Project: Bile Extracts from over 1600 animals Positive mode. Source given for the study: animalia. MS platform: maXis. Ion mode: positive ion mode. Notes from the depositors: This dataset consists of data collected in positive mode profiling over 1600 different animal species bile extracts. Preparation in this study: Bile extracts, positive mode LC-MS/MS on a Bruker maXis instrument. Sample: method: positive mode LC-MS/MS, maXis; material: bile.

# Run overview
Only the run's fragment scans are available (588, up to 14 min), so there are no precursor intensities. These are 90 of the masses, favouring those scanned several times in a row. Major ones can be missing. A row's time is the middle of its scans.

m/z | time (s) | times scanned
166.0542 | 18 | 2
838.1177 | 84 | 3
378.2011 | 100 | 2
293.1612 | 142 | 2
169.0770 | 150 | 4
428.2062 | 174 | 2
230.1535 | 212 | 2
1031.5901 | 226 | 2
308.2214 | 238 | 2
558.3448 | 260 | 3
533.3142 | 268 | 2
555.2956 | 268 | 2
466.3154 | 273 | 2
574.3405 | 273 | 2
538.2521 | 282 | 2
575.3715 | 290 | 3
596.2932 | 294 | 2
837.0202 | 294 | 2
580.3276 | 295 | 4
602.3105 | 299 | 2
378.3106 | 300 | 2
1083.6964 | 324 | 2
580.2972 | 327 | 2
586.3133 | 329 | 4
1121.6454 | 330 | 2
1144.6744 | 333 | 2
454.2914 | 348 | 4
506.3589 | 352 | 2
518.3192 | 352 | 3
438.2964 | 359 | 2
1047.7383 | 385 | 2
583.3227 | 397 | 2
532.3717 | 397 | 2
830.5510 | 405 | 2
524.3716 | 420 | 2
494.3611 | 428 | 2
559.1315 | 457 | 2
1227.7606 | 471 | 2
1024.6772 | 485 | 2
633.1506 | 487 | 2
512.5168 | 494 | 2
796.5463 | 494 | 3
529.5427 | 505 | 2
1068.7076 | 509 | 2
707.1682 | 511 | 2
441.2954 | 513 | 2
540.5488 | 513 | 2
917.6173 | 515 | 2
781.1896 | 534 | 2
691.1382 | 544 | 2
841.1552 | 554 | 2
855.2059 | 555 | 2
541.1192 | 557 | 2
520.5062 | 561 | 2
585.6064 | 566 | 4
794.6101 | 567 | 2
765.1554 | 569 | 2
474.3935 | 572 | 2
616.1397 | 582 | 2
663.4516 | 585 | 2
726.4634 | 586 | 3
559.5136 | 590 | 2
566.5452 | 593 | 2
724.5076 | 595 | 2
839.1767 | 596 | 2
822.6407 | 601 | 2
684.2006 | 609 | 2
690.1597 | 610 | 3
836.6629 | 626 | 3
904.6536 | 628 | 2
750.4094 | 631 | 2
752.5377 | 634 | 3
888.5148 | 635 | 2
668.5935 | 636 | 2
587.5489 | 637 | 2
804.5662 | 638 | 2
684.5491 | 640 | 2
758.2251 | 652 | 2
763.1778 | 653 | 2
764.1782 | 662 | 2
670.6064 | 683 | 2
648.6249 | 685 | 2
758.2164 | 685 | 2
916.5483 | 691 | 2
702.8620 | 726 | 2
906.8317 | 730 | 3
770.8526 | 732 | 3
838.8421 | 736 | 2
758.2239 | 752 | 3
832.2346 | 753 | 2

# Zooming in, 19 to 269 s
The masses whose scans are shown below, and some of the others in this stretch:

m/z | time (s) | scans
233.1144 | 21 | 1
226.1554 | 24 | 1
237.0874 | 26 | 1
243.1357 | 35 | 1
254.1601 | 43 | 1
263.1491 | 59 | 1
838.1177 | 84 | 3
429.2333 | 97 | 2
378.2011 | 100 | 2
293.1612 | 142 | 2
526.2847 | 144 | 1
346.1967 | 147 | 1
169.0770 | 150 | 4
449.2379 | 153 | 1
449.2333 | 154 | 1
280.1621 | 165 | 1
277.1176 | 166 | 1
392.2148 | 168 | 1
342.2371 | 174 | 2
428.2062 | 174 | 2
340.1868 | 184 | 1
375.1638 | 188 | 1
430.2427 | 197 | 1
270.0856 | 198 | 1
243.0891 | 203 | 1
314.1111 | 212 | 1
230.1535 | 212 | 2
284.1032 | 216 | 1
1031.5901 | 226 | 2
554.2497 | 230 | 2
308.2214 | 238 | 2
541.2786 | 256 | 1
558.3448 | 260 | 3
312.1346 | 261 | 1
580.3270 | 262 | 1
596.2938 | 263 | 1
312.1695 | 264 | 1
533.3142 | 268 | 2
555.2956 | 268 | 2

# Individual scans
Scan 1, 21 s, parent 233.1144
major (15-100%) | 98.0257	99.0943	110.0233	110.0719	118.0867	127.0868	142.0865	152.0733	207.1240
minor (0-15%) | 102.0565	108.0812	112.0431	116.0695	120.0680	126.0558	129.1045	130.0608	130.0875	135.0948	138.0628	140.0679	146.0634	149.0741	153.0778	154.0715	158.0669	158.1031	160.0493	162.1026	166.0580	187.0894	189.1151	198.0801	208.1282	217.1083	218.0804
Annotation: Small ions: 118.0867 C5H12NO2+, 116.0695 C5H10NO2+, 108.0812 C7H10N+, 102.0565 C4H8NO2+.

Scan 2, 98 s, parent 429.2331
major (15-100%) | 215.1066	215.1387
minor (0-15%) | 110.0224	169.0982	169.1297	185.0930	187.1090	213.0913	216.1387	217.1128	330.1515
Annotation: Ion C19H33N4O7+, likely [M+H]+ of C19H32N4O7; structure open. Confidence 0.94. Likely class: Polypeptides.
Ranked candidates for C19H32N4O7 [M+H]+: CC(C)C(N)C(=O)NC(CC(=O)O)C(=O)N1CCCC1C(=O)NC(C(=O)O)C(C)C (in silico) (0.16); none of these (0.84)
Peaks: 216.1387: C14H18NO+; 215.1387: C10H19N2O3+; 215.1066: C14H15O2+; 213.0913: C14H13O2+; 187.1090: C8H15N2O3+; 185.0930: C8H13N2O3+; 169.0982: C8H13N2O2+

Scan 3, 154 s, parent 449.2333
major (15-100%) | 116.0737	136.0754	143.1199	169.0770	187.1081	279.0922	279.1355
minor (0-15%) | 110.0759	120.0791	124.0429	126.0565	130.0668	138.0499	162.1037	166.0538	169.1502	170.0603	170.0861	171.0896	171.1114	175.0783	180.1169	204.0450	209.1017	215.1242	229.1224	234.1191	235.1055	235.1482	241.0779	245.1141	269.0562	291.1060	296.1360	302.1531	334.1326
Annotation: Tentative composition C22H33N4O6+. This scan alone may not settle the call. Confidence 0.58.
Peaks: 245.1141: C10H17N2O5+; 241.0779: C17H9N2+; 235.1482: C18H19+; 229.1224: C15H17O2+; 187.1081: C8H15N2O3+; 171.1114: C8H15N2O2+; 170.0603: C11H8NO+; 169.0770: C11H9N2+; 162.1037: C9H12N3+; 136.0754: C8H10NO+; 130.0668: C9H8N+; 126.0565: C6H8NO2+

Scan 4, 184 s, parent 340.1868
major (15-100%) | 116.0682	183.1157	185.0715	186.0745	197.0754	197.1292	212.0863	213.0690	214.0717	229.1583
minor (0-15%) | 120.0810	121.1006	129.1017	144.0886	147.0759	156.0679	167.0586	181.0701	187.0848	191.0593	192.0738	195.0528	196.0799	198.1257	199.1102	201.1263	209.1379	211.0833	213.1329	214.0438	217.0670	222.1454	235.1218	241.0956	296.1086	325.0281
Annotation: Tentative composition C16H26N3O5+. This ion alone may not settle the call.

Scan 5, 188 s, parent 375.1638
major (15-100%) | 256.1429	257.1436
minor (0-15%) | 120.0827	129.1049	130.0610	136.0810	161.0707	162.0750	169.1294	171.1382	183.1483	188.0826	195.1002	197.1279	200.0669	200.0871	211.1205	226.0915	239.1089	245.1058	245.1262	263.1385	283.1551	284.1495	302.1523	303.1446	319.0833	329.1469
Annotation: Formula candidates: C18H23N4O5+ 0.12.

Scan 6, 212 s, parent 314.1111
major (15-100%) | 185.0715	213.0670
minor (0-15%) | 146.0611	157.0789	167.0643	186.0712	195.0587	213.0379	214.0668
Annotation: [M+H]+ of C16H15N3O4; best candidate, uncertain: CC(O)C(NC(=O)c1cc2c(cn1)[nH]c1ccccc12)C(=O)O. This scan alone may not settle the call. Confidence 0.66.
Ranked candidates for C16H15N3O4 [M+H]+: CC(O)C(NC(=O)c1cc2c(cn1)[nH]c1ccccc12)C(=O)O (0.66); none of these (0.34)
Peaks: 213.0670: C12H9N2O2+; 185.0715: C11H9N2O+; 146.0611: C9H8NO+

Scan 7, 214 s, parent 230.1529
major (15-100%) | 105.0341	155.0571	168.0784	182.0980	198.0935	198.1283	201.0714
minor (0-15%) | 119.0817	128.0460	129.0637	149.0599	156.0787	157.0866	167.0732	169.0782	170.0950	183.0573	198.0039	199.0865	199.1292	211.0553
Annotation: Tentative composition C15H20NO+. Some main peaks are unassigned, so the spectrum may be mixed.

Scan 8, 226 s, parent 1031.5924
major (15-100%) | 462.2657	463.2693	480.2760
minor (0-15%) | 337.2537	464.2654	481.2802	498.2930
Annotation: Composition C52H91N2O14S2+; not identified further. Confidence 1.00.

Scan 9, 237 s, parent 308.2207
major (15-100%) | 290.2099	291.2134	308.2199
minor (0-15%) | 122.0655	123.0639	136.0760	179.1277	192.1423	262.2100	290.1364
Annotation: Ion C18H30NO3+, likely [M+H]+ of C18H29NO3; structure open. This scan alone may not settle the call. Confidence 0.71.
Ranked candidates for C18H29NO3 [M+H]+: O=C(O)CC1(CN2CC3(CCCCC3)CC2=O)CCCCC1 (0.25); none of these (0.75)
Peaks: 308.2199: C18H30NO3+ (precursor); 290.2099: C18H28NO2+ (loss of H2O); 136.0760: C8H10NO+

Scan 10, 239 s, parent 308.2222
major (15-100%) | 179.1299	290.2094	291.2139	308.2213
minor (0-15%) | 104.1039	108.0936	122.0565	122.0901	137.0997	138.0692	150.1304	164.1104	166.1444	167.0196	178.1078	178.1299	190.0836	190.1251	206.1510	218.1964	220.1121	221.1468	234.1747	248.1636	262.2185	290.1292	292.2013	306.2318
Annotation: Ion C18H30NO3+, likely [M+H]+ of C18H29NO3; structure open. This scan alone may not settle the call. Confidence 0.93.
Peaks: 308.2213: C18H30NO3+ (precursor); 290.2094: C18H28NO2+ (loss of H2O); 262.2185: C17H28NO+ (loss of CH2O2); 248.1636: C15H22NO2+ (loss of C3H8O)

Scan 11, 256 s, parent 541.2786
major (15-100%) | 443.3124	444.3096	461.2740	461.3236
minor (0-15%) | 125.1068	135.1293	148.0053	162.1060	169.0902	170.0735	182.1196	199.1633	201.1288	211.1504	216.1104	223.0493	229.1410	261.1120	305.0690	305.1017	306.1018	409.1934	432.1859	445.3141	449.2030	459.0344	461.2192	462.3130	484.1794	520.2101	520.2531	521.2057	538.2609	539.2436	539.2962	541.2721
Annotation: Ion C26H46NaO8S+, likely [M+Na]+ of C26H46O8S; structure open. Confidence 0.78.
Peaks: 461.3236: C26H46NaO5+ (loss of SO3); 461.2740: C25H42NaO4S+ (loss of CH4O4); 443.3124: C26H44NaO4+ (loss of H2O4S); 409.1934: C18H33O8S+; 229.1410: C10H22NaO4+; 201.1288: C14H17O+

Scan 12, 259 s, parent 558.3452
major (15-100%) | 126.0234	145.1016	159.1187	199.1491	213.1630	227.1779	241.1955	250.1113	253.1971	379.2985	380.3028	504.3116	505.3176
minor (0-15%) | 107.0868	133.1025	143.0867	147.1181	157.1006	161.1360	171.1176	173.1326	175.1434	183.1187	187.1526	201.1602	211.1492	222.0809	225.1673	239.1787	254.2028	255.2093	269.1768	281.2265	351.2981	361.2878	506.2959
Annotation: Ion C29H52NO7S+, likely [M+H]+ of C29H51NO7S; structure open. Confidence 0.89.
Ranked candidates for C29H51NO7S [M+H]+: CC(CCCC(C)C1CCC2C3C(O)CC4CC(O)CCC4(C)C3CC(O)C12C)C(=O)NCCS(=O)(=O)O (0.44); none of these (0.56)
Peaks: 506.2959: C28H44NO5S+; 504.3116: C29H46NO4S+ (loss of 3 H2O); 379.2985: C27H39O+; 361.2878: C27H37+; 281.2265: C21H29+; 269.1768: C15H25O4+; 255.2093: C19H27+; 250.1113: C10H20NO4S+; 241.1955: C18H25+; 239.1787: C18H23+; 227.1779: C17H23+; 225.1673: C14H25S+; 222.0809: C8H16NO4S+; 213.1630: C16H21+; 211.1492: C16H19+; 199.1491: C15H19+; 187.1526: C11H23S+; 173.1326: C13H17+; 171.1176: C13H15+; 161.1360: C9H21S+; 159.1187: C12H15+; 157.1006: C12H13+; 147.1181: C11H15+; 145.1016: C11H13+; 143.0867: C11H11+; 133.1025: C10H13+; 126.0234: C2H8NO3S+; 107.0868: C8H11+

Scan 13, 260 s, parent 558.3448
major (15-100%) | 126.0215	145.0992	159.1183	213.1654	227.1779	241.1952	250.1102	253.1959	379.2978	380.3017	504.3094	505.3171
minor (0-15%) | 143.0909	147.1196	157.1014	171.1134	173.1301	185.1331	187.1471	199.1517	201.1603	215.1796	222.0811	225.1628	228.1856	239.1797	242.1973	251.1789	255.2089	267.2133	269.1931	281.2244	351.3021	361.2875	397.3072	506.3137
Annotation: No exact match. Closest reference: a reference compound, CC(CCC(=O)NCCS(=O)(=O)O)C1C(O)CC2C3C(O)CC4CC(O)CCC4(C)C3CCC21C ([M+H]+ 516.2990), shifted by +42.0470 (+C3H6). So [M+H]+ of C29H51NO7S. The scaffold is a hypothesis.
Peaks: 505.3171: C26H49O7S+ (loss of C3H3N); 379.2978: C27H39O+; 361.2875: C27H37+; 281.2244: C21H29+; 255.2089: C19H27+; 253.1959: C19H25+; 251.1789: C19H23+; 241.1952: C18H25+; 239.1797: C18H23+; 227.1779: C17H23+; 225.1628: C17H21+; 222.0811: C8H16NO4S+; 215.1796: C16H23+; 199.1517: C12H23S+; 187.1471: C14H19+; 185.1331: C14H17+; 159.1183: C12H15+; 157.1014: C12H13+; 147.1196: C8H19S+; 126.0215: C2H8NO3S+

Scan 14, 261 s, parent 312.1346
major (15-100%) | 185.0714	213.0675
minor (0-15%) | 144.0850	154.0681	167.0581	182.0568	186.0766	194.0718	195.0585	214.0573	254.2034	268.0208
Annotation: [M+H]+ of C17H17N3O3; best candidate, uncertain: CC(C)C(NC(=O)c1cc2c(cn1)[nH]c1ccccc12)C(=O)O. Confidence 0.69.
Ranked candidates for C17H17N3O3 [M+H]+: CC(C)C(NC(=O)c1cc2c(cn1)[nH]c1ccccc12)C(=O)O (0.69); none of these (0.31)
Peaks: 213.0675: C12H9N2O2+ (loss of C5H9NO); 194.0718: C12H8N3+; 185.0714: C11H9N2O+; 182.0568: C7H8N3O3+

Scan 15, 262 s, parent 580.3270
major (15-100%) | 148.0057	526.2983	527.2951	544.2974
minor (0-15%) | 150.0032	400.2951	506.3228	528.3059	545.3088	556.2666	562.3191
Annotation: Comes out with scan 12, and the two masses fit one molecule, C29H51NO7S, as [M+H]+ there and [M+Na]+ here. So this ion is probably C29H51NNaO7S+.
Peaks: 562.3191: C29H49NNaO6S+ (loss of H2O); 150.0032: C3H4NO6+

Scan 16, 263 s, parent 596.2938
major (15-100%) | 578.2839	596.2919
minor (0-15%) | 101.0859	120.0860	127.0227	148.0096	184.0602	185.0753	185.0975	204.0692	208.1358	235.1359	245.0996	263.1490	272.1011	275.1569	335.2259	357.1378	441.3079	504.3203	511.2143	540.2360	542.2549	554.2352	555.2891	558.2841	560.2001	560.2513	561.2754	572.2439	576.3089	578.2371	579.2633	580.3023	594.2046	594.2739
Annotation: Formula candidates: C30H43N3NaO8+ 0.29. Losses from the precursor: H2O to 578.2839, C4H8 to 540.2360.

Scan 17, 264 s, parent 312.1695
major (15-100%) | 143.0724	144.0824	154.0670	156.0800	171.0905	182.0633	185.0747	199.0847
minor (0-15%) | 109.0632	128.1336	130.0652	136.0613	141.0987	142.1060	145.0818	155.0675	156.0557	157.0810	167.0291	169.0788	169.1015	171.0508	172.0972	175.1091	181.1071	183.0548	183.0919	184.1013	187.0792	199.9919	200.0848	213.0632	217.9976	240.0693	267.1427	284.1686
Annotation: Tentative composition C18H22N3O2+. Confidence 0.78.
Peaks: 183.0919: C12H11N2+; 183.0548: C11H7N2O+; 171.0905: C11H11N2+; 169.1015: C13H13+; 156.0800: C11H10N+; 156.0557: C9H6N3+; 154.0670: C11H8N+; 144.0824: C10H10N+; 130.0652: C9H8N+

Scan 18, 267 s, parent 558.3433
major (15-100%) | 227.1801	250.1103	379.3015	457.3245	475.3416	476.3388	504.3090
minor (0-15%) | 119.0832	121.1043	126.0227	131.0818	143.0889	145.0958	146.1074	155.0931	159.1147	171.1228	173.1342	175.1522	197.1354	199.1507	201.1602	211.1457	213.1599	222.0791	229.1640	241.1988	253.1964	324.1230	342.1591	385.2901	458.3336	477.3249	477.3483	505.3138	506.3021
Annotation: Tentative composition C29H52NO7S+. Confidence 0.60. Likely class: Steroids and steroid derivatives.
Ranked candidates for C29H51NO7S [M+H]+: CC(CCCC(C)C1CCC2C3C(O)CC4CC(O)CCC4(C)C3CC(O)C12C)C(=O)NCCS(=O)(=O)O (0.34); CC(CCCC(C)C1CCC2C3C(O)CC4CC(O)CC(O)C4(C)C3CCC12C)C(=O)NCCS(=O)(=O)O (0.04); none of these (0.62)
Peaks: 458.3336: C25H48NO4S+; 385.2901: C26H41S+; 342.1591: C13H28NO7S+; 241.1988: C15H29S+; 229.1640: C13H25OS+; 227.1801: C17H23+; 222.0791: C8H16NO4S+; 199.1507: C12H23S+; 197.1354: C12H21S+; 175.1522: C10H23S+; 173.1342: C13H17+; 143.0889: C8H15S+; 126.0227: C2H8NO3S+

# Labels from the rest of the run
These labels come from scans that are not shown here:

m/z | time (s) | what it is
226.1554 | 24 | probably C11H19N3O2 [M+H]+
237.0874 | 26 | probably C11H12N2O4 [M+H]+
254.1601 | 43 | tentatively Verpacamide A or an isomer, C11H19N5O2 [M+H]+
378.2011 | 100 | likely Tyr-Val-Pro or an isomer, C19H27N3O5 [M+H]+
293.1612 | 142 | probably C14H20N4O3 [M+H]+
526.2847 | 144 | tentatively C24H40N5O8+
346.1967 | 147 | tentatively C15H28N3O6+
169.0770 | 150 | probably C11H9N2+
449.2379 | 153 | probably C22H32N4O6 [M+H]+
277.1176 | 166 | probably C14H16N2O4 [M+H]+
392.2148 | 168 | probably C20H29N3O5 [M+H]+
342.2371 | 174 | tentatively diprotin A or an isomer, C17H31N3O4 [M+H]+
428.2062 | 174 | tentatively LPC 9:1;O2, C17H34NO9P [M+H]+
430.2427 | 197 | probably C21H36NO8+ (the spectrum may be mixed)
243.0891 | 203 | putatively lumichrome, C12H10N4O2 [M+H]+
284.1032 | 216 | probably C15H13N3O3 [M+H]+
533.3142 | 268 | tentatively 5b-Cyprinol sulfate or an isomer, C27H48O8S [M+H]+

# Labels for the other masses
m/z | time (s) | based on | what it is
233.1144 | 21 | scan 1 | unlabelled
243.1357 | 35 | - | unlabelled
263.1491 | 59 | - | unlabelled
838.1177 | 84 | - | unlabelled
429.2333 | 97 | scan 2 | probably C19H32N4O7 [M+H]+
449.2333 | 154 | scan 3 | tentatively C22H33N4O6+
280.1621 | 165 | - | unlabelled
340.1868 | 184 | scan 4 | tentatively C16H26N3O5+
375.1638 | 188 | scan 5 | unlabelled
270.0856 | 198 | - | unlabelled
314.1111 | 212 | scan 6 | tentatively CC(O)C(NC(=O)c1cc2c(cn1)[nH]c1ccccc12)C(=O)O, C16H15N3O4 [M+H]+
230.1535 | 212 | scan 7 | tentatively C15H20NO+ (the spectrum may be mixed)
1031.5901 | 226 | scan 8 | C52H91N2O14S2+
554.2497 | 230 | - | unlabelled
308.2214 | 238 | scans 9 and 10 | probably C18H29NO3 [M+H]+
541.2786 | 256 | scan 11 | probably C26H46O8S [M+Na]+
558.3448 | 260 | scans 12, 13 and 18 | probably C29H51NO7S [M+H]+
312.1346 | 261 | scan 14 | tentatively CC(C)C(NC(=O)c1cc2c(cn1)[nH]c1ccccc12)C(=O)O, C17H17N3O3 [M+H]+
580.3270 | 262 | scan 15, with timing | probably [M+Na]+ of the molecule that gives 558.3448 (C29H51NO7S)
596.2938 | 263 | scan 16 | unlabelled
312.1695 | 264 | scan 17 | tentatively C18H22N3O2+
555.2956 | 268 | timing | probably [M+Na]+ of the molecule that gives 533.3142 (tentatively 5b-Cyprinol sulfate or an isomer)

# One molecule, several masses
- At 260 s, 2 masses probably come from one molecule, C29H51NO7S: 558.3448 [M+H]+ and 580.3270 [M+Na]+.
- At 268 s, 2 masses probably come from one molecule, tentatively 5b-Cyprinol sulfate or an isomer (C27H48O8S): 533.3142 [M+H]+ and 555.2956 [M+Na]+.